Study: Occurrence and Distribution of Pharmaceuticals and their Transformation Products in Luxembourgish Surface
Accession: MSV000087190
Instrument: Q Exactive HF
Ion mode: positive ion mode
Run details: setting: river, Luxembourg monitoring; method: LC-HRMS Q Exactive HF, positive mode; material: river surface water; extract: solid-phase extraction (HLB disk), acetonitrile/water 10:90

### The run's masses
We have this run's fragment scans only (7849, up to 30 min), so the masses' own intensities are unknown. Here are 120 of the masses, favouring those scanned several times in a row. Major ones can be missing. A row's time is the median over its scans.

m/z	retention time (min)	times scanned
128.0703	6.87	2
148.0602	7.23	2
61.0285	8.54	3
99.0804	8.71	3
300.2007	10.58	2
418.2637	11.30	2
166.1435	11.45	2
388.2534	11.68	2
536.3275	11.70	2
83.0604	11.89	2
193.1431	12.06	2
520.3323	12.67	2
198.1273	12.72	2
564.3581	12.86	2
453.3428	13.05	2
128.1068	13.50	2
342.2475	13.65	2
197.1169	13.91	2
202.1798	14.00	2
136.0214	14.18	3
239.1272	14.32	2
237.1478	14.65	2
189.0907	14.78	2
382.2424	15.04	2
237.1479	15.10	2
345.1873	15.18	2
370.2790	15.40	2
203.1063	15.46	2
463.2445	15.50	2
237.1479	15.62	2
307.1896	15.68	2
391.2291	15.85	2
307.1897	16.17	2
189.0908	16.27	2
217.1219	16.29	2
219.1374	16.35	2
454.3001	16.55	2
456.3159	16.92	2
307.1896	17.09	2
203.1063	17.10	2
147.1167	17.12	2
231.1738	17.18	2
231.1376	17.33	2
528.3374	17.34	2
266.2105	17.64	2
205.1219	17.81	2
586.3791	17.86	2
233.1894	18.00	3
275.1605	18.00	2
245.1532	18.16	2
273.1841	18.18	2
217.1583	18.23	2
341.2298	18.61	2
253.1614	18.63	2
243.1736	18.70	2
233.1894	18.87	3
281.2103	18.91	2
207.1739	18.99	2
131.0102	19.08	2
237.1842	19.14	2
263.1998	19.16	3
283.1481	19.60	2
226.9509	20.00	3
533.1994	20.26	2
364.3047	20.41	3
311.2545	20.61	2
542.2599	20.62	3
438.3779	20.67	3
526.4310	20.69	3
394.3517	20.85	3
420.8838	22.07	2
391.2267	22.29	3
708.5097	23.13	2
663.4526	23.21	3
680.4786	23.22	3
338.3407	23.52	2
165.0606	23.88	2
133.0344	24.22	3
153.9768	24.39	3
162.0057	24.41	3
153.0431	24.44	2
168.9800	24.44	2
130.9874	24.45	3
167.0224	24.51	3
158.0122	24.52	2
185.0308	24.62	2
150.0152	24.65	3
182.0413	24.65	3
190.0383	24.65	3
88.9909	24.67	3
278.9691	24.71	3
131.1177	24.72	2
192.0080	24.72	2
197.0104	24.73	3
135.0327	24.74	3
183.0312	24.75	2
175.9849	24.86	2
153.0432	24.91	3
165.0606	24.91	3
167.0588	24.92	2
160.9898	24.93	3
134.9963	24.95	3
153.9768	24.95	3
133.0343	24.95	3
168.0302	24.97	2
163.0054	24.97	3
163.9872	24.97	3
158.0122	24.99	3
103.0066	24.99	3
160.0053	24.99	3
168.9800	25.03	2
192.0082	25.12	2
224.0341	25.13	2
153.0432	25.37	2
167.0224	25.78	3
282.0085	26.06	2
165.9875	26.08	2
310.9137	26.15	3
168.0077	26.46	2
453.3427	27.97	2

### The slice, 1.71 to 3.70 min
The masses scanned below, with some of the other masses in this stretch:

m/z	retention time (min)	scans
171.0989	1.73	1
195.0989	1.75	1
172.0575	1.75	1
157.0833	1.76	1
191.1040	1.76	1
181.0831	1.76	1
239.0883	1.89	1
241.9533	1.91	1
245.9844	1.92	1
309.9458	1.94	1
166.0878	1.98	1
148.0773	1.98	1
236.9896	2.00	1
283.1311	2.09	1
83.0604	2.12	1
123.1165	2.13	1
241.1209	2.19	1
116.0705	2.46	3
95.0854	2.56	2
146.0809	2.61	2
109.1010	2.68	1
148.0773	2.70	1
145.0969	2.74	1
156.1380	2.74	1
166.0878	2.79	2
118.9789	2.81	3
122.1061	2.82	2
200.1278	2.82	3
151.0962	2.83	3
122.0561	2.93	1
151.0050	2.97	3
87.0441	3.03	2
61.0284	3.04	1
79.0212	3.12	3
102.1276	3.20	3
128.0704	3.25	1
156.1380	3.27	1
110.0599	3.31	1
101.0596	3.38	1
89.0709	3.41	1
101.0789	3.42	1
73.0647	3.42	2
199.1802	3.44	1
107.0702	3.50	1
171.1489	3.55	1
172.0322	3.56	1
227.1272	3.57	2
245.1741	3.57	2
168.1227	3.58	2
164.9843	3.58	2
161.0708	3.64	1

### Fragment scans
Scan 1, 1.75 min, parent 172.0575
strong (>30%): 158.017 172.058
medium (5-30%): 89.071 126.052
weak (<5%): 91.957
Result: Composition C5H11NNaO4+; not identified further. Another ion of the same compound would help confirm this.

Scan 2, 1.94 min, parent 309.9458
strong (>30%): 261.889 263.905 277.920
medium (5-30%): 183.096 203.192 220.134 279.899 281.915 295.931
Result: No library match. Ranked ion formulas (unconfirmed): C9H10BrClNO4+ 0.10. Precursor loses C2H4 to 281.915, CH4O to 277.920, C2H6O to 263.905.

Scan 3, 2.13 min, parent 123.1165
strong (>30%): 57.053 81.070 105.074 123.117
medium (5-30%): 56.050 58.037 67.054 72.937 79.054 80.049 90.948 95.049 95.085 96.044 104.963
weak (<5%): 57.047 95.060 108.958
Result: Composition C9H15+; not identified further.

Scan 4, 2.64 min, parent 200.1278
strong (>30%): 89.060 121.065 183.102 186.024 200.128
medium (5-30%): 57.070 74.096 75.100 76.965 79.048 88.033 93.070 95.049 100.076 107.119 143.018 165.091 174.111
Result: Composition C10H18NO3+; not identified further. Confidence 0.99.
Fragment ions:
- 200.128 C10H18NO3+ (precursor)
- 183.102 C10H15O3+ (NH3 lost)
- 165.091 C10H13O2+ (H2O + NH3 lost)
- 121.065 C8H9O+
- 95.049 C6H7O+
- 93.070 C7H9+
- 89.060 C4H9O2+
- 57.070 C4H9+

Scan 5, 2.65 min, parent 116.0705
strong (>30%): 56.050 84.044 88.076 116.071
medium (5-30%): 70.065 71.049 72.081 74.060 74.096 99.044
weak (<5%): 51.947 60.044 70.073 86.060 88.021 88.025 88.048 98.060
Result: Composition C5H10NO2+; not identified further. Confidence 1.00.
Fragment ions:
- 116.071 C5H10NO2+ (precursor)
- 99.044 C5H7O2+ (NH3 lost)
- 88.076 C4H10NO+ (CO lost)
- 84.044 C4H6NO+ (CH4O lost)
- 74.060 C3H8NO+ (C2H2O lost)
- 72.081 C4H10N+ (CO2 lost)
- 71.049 C4H7O+ (CH3NO lost)
- 70.065 C4H8N+ (CH2O2 lost)
- 60.044 C2H6NO+ (C3H4O lost)
- 56.050 C3H6N+ (C2H4O2 lost)

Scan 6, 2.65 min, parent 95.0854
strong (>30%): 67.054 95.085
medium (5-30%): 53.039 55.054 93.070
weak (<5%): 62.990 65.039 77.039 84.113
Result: Composition C7H11+; not identified further. Confidence 1.00.
Fragment ions:
- 95.085 C7H11+ (precursor)
- 67.054 C5H7+ (C2H4 lost)
- 65.039 C5H5+ (C2H6 lost)
- 55.054 C4H7+ (C3H4 lost)
- 53.039 C4H5+ (C3H6 lost)

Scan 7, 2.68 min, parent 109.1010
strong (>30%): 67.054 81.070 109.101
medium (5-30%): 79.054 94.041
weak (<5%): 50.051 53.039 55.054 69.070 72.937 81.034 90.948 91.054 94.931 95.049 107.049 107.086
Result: Composition C8H13+; not identified further. Confidence 1.00.
Fragment ions:
- 109.101 C8H13+ (precursor)
- 81.070 C6H9+ (C2H4 lost)
- 79.054 C6H7+ (C2H6 lost)
- 67.054 C5H7+ (C3H6 lost)
- 55.054 C4H7+ (C4H6 lost)

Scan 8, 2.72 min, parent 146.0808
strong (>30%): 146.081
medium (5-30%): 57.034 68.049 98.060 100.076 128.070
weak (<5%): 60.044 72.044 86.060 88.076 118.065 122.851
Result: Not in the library, but it fragments like Aminoadipate (NC(CCCC(=O)O)C(=O)O) offset by -15.9949 = -O. Formula C6H11NO3, [M+H]+. The scaffold is a hypothesis.
Fragment ions:
- 146.081 C6H12NO3+ (precursor)
- 128.070 C6H10NO2+ (H2O lost)
- 100.076 C5H10NO+ (CH2O2 lost)
- 98.060 C5H8NO+ (CH4O2 lost)
- 88.076 C4H10NO+ (C2H2O2 lost)
- 86.060 C4H8NO+ (C2H4O2 lost)
- 72.044 C3H6NO+ (C3H6O2 lost)
- 68.049 C4H6N+ (C2H6O3 lost)

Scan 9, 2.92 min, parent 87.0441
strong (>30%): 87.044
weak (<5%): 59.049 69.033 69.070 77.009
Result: Likely formula C4H6O2 ([M+H]+, ion C4H7O2+). Confidence 0.89.
Fragment ions:
- 87.044 C4H7O2+ (precursor)
- 69.033 C4H5O+ (H2O lost)
- 59.049 C3H7O+ (CO lost)
Structure candidates for C4H6O2 [M+H]+, most likely first:
- CC(O)=CC=O: 0.28
- 3,3-dimethyloxiran-2-one, CC1(C)OC1=O: 0.07
- buta-1,3-diene-1,2-diol, C=CC(O)=CO: 0.06
- oxetane-2-carbaldehyde, O=CC1CCO1: 0.05
- other: 0.54

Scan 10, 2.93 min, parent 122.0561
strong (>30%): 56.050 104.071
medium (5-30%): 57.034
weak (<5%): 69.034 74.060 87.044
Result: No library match. No confident formula. By mass alone: 57.034 C3H5O+, 56.050 C3H6N+.

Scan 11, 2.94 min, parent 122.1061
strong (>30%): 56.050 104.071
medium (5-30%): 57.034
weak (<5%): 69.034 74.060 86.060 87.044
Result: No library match. No confident formula.

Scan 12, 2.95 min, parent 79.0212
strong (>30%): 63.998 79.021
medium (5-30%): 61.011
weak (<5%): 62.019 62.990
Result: Best structure, with high confidence: Dimethyl sulfoxide, C[S+](C)[O-] (C2H6OS, [M+H]+). Confidence 0.90.
Fragment ions:
- 79.021 C2H7OS+ (precursor)
- 61.011 C2H5S+ (H2O lost)
Structure candidates for C2H6OS [M+H]+, most likely first:
- Dimethyl sulfoxide, C[S+](C)[O-]: 0.90
- other: 0.10

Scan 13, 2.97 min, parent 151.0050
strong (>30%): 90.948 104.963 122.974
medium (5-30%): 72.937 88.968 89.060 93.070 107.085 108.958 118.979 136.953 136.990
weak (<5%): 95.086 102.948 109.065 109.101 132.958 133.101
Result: Likely inorganic or metal-containing ion. Confidence 0.80.

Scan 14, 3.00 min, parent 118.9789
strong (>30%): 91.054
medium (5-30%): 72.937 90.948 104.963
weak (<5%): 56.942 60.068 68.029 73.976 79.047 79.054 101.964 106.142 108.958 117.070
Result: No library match. No confident formula. Precursor loses C2H4 to 90.948.

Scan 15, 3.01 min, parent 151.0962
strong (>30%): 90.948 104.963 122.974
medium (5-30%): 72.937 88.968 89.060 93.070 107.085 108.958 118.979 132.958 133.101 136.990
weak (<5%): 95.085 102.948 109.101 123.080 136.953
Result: Likely formula C6H14O4 ([M+H]+, ion C6H15O4+). Some main peaks are unassigned, so the spectrum may be mixed.

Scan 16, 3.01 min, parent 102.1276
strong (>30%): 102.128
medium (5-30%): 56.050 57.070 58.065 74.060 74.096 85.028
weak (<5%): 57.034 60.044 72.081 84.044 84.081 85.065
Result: Composition C6H16N+; not identified further.

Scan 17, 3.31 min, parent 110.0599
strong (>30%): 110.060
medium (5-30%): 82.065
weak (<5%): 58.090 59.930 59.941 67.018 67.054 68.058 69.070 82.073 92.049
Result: Likely formula C6H7NO ([M+H]+, ion C6H8NO+). Confidence 0.82.
Fragment ions:
- 110.060 C6H8NO+ (precursor)
- 92.049 C6H6N+ (H2O lost)
- 82.065 C5H8N+ (CO lost)
- 67.054 C5H7+ (HNCO lost)
- 67.018 C4H3O+ (C2H5N lost)

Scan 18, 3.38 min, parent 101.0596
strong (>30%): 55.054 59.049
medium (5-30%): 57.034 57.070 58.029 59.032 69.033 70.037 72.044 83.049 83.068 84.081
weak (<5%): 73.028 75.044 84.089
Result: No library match. No confident formula. Precursor loses H2O to 83.049, C2H2O to 59.049, CH2O2 to 55.054. By mass alone: 72.044 C3H6NO+, 59.049 C3H7O+, 58.029 C2H4NO+, 57.070 C4H9+, 57.034 C3H5O+, 55.054 C4H7+.

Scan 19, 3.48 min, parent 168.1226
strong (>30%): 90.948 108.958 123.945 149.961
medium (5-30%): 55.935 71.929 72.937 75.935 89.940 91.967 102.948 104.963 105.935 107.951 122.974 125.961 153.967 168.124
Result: Likely inorganic or metal-containing ion. Confidence 0.80.

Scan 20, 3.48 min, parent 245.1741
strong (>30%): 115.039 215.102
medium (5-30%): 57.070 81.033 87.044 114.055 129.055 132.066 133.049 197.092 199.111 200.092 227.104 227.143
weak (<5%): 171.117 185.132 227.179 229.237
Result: Ion formula probably C13H25O4+. Confidence 0.64.
Fragment ions:
- 133.049 C5H9O4+
- 129.055 C6H9O3+
- 115.039 C5H7O3+
- 87.044 C4H7O2+
- 81.033 C5H5O+
- 57.070 C4H9+

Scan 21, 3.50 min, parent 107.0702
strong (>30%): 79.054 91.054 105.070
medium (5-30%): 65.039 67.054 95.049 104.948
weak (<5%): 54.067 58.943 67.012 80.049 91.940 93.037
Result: Ion formula probably C4H11O3+. The call may need more than this one scan.

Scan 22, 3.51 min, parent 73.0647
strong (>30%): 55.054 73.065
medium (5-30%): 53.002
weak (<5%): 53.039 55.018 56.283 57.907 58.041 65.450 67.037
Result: Likely formula C4H8O ([M+H]+, ion C4H9O+). Confidence 0.94.
Fragment ions:
- 73.065 C4H9O+ (precursor)
- 55.054 C4H7+ (H2O lost)
Structure candidates for C4H8O [M+H]+, most likely first:
- Tetrahydrofuran, C1CCOC1: 0.25
- Butanone, CCC(C)=O: 0.08
- 2-methylpropanal, CC(C)C=O: 0.06
- Cyclobutanol, OC1CCC1: 0.03
- other: 0.58

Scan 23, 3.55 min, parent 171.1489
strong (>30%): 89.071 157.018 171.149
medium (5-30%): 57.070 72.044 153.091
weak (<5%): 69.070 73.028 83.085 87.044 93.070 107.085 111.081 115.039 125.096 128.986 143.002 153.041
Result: Ion formula probably C9H19N2O+. Confidence 0.81.
Fragment ions:
- 171.149 C9H19N2O+ (precursor)
- 125.096 C8H13O+ (CH6N2 lost)
- 111.081 C7H11O+ (C2H8N2 lost)
- 107.085 C8H11+
- 93.070 C7H9+
- 89.071 C3H9N2O+ (C6H10 lost)
- 83.085 C6H11+ (C3H8N2O lost)
- 72.044 C3H6NO+ (C6H13N lost)
- 69.070 C5H9+
- 57.070 C4H9+

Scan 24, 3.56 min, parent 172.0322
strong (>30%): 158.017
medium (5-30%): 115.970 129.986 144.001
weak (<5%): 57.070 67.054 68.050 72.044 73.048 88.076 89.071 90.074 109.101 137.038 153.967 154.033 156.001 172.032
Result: Likely metal adduct ion. Confidence 0.56.

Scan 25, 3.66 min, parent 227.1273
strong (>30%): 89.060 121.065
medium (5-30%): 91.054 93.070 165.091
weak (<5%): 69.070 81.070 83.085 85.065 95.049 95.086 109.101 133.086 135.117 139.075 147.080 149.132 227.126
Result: Likely formula C12H18O4 ([M+H]+, ion C12H19O4+). Confidence 0.82.
Fragment ions:
- 227.126 C12H19O4+ (precursor)
- 165.091 C10H13O2+ (C2H6O2 lost)
- 133.086 C6H13O3+ (C6H6O lost)
- 121.065 C8H9O+
- 95.049 C6H7O+
- 93.070 C7H9+
- 91.054 C7H7+
- 89.060 C4H9O2+
Structure candidates for C12H18O4 [M+H]+, most likely first:
- 2-[2-(2-phenoxyethoxy)ethoxy]ethanol, OCCOCCOCCOc1ccccc1: 0.43
- other: 0.57

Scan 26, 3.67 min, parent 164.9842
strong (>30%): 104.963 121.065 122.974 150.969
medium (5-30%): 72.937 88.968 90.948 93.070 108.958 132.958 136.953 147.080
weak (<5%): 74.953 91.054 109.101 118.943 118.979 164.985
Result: Reads as iron adduct ion (FeC3H9O4+). Confidence 0.97.

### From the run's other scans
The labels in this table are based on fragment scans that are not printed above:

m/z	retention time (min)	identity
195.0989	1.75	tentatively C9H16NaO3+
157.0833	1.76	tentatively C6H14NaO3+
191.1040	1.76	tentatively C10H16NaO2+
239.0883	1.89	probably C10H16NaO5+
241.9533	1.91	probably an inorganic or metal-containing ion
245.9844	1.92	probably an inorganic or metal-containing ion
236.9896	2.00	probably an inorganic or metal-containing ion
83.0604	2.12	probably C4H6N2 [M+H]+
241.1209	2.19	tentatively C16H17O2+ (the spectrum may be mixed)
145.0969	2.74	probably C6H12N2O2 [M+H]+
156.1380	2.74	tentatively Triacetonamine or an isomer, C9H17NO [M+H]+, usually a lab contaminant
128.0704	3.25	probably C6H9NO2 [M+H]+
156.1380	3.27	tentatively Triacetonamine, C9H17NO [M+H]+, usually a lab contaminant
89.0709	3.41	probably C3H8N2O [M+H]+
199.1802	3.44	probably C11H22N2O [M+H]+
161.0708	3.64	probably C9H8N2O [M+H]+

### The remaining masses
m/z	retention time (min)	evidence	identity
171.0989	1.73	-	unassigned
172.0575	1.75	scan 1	probably C5H11NNaO4+
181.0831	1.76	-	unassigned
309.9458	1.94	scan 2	unassigned
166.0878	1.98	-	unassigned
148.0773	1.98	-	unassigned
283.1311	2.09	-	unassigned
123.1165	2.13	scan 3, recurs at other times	probably C9H15+ (perhaps background, or a peak's tail)
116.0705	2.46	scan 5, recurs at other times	C5H10NO2+ (perhaps background, or a peak's tail)
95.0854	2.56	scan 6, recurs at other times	C7H11+ (perhaps background, or a peak's tail)
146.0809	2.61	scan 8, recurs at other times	probably C6H11NO3 [M+H]+ (perhaps background, or a peak's tail)
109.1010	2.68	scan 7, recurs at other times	C8H13+ (perhaps background, or a peak's tail)
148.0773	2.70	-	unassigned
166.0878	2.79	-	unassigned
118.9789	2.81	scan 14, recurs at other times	unassigned (perhaps background, or a peak's tail)
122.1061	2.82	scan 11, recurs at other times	unassigned (perhaps background, or a peak's tail)
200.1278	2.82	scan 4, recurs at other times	C10H18NO3+ (perhaps background, or a peak's tail)
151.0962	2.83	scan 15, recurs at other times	probably C6H14O4 [M+H]+ (the spectrum may be mixed) (perhaps background, or a peak's tail)
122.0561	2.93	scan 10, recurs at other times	unassigned (perhaps background, or a peak's tail)
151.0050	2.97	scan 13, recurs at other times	probably an inorganic or metal-containing ion (perhaps background, or a peak's tail)
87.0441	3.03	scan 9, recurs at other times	probably C4H6O2 [M+H]+ (perhaps background, or a peak's tail)
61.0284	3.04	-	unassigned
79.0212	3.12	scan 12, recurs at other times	Dimethyl sulfoxide, C2H6OS [M+H]+, usually a lab contaminant (perhaps background, or a peak's tail)
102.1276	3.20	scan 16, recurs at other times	probably C6H16N+ (perhaps background, or a peak's tail)
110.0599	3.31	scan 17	probably C6H7NO [M+H]+
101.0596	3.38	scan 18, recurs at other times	unassigned (perhaps background, or a peak's tail)
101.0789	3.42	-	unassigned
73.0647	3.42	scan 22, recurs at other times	probably C4H8O [M+H]+ (perhaps background, or a peak's tail)
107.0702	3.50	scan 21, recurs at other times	tentatively C4H11O3+ (perhaps background, or a peak's tail)
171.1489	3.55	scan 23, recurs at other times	tentatively C9H19N2O+ (perhaps background, or a peak's tail)
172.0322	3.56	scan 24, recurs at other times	probably a metal adduct ion (perhaps background, or a peak's tail)
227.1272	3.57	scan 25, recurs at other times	probably C12H18O4 [M+H]+ (perhaps background, or a peak's tail)
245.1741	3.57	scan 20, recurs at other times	tentatively C13H25O4+ (perhaps background, or a peak's tail)
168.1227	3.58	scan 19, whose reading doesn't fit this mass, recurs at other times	unassigned (perhaps background, or a peak's tail)
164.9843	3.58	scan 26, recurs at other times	probably an iron adduct ion (perhaps background, or a peak's tail)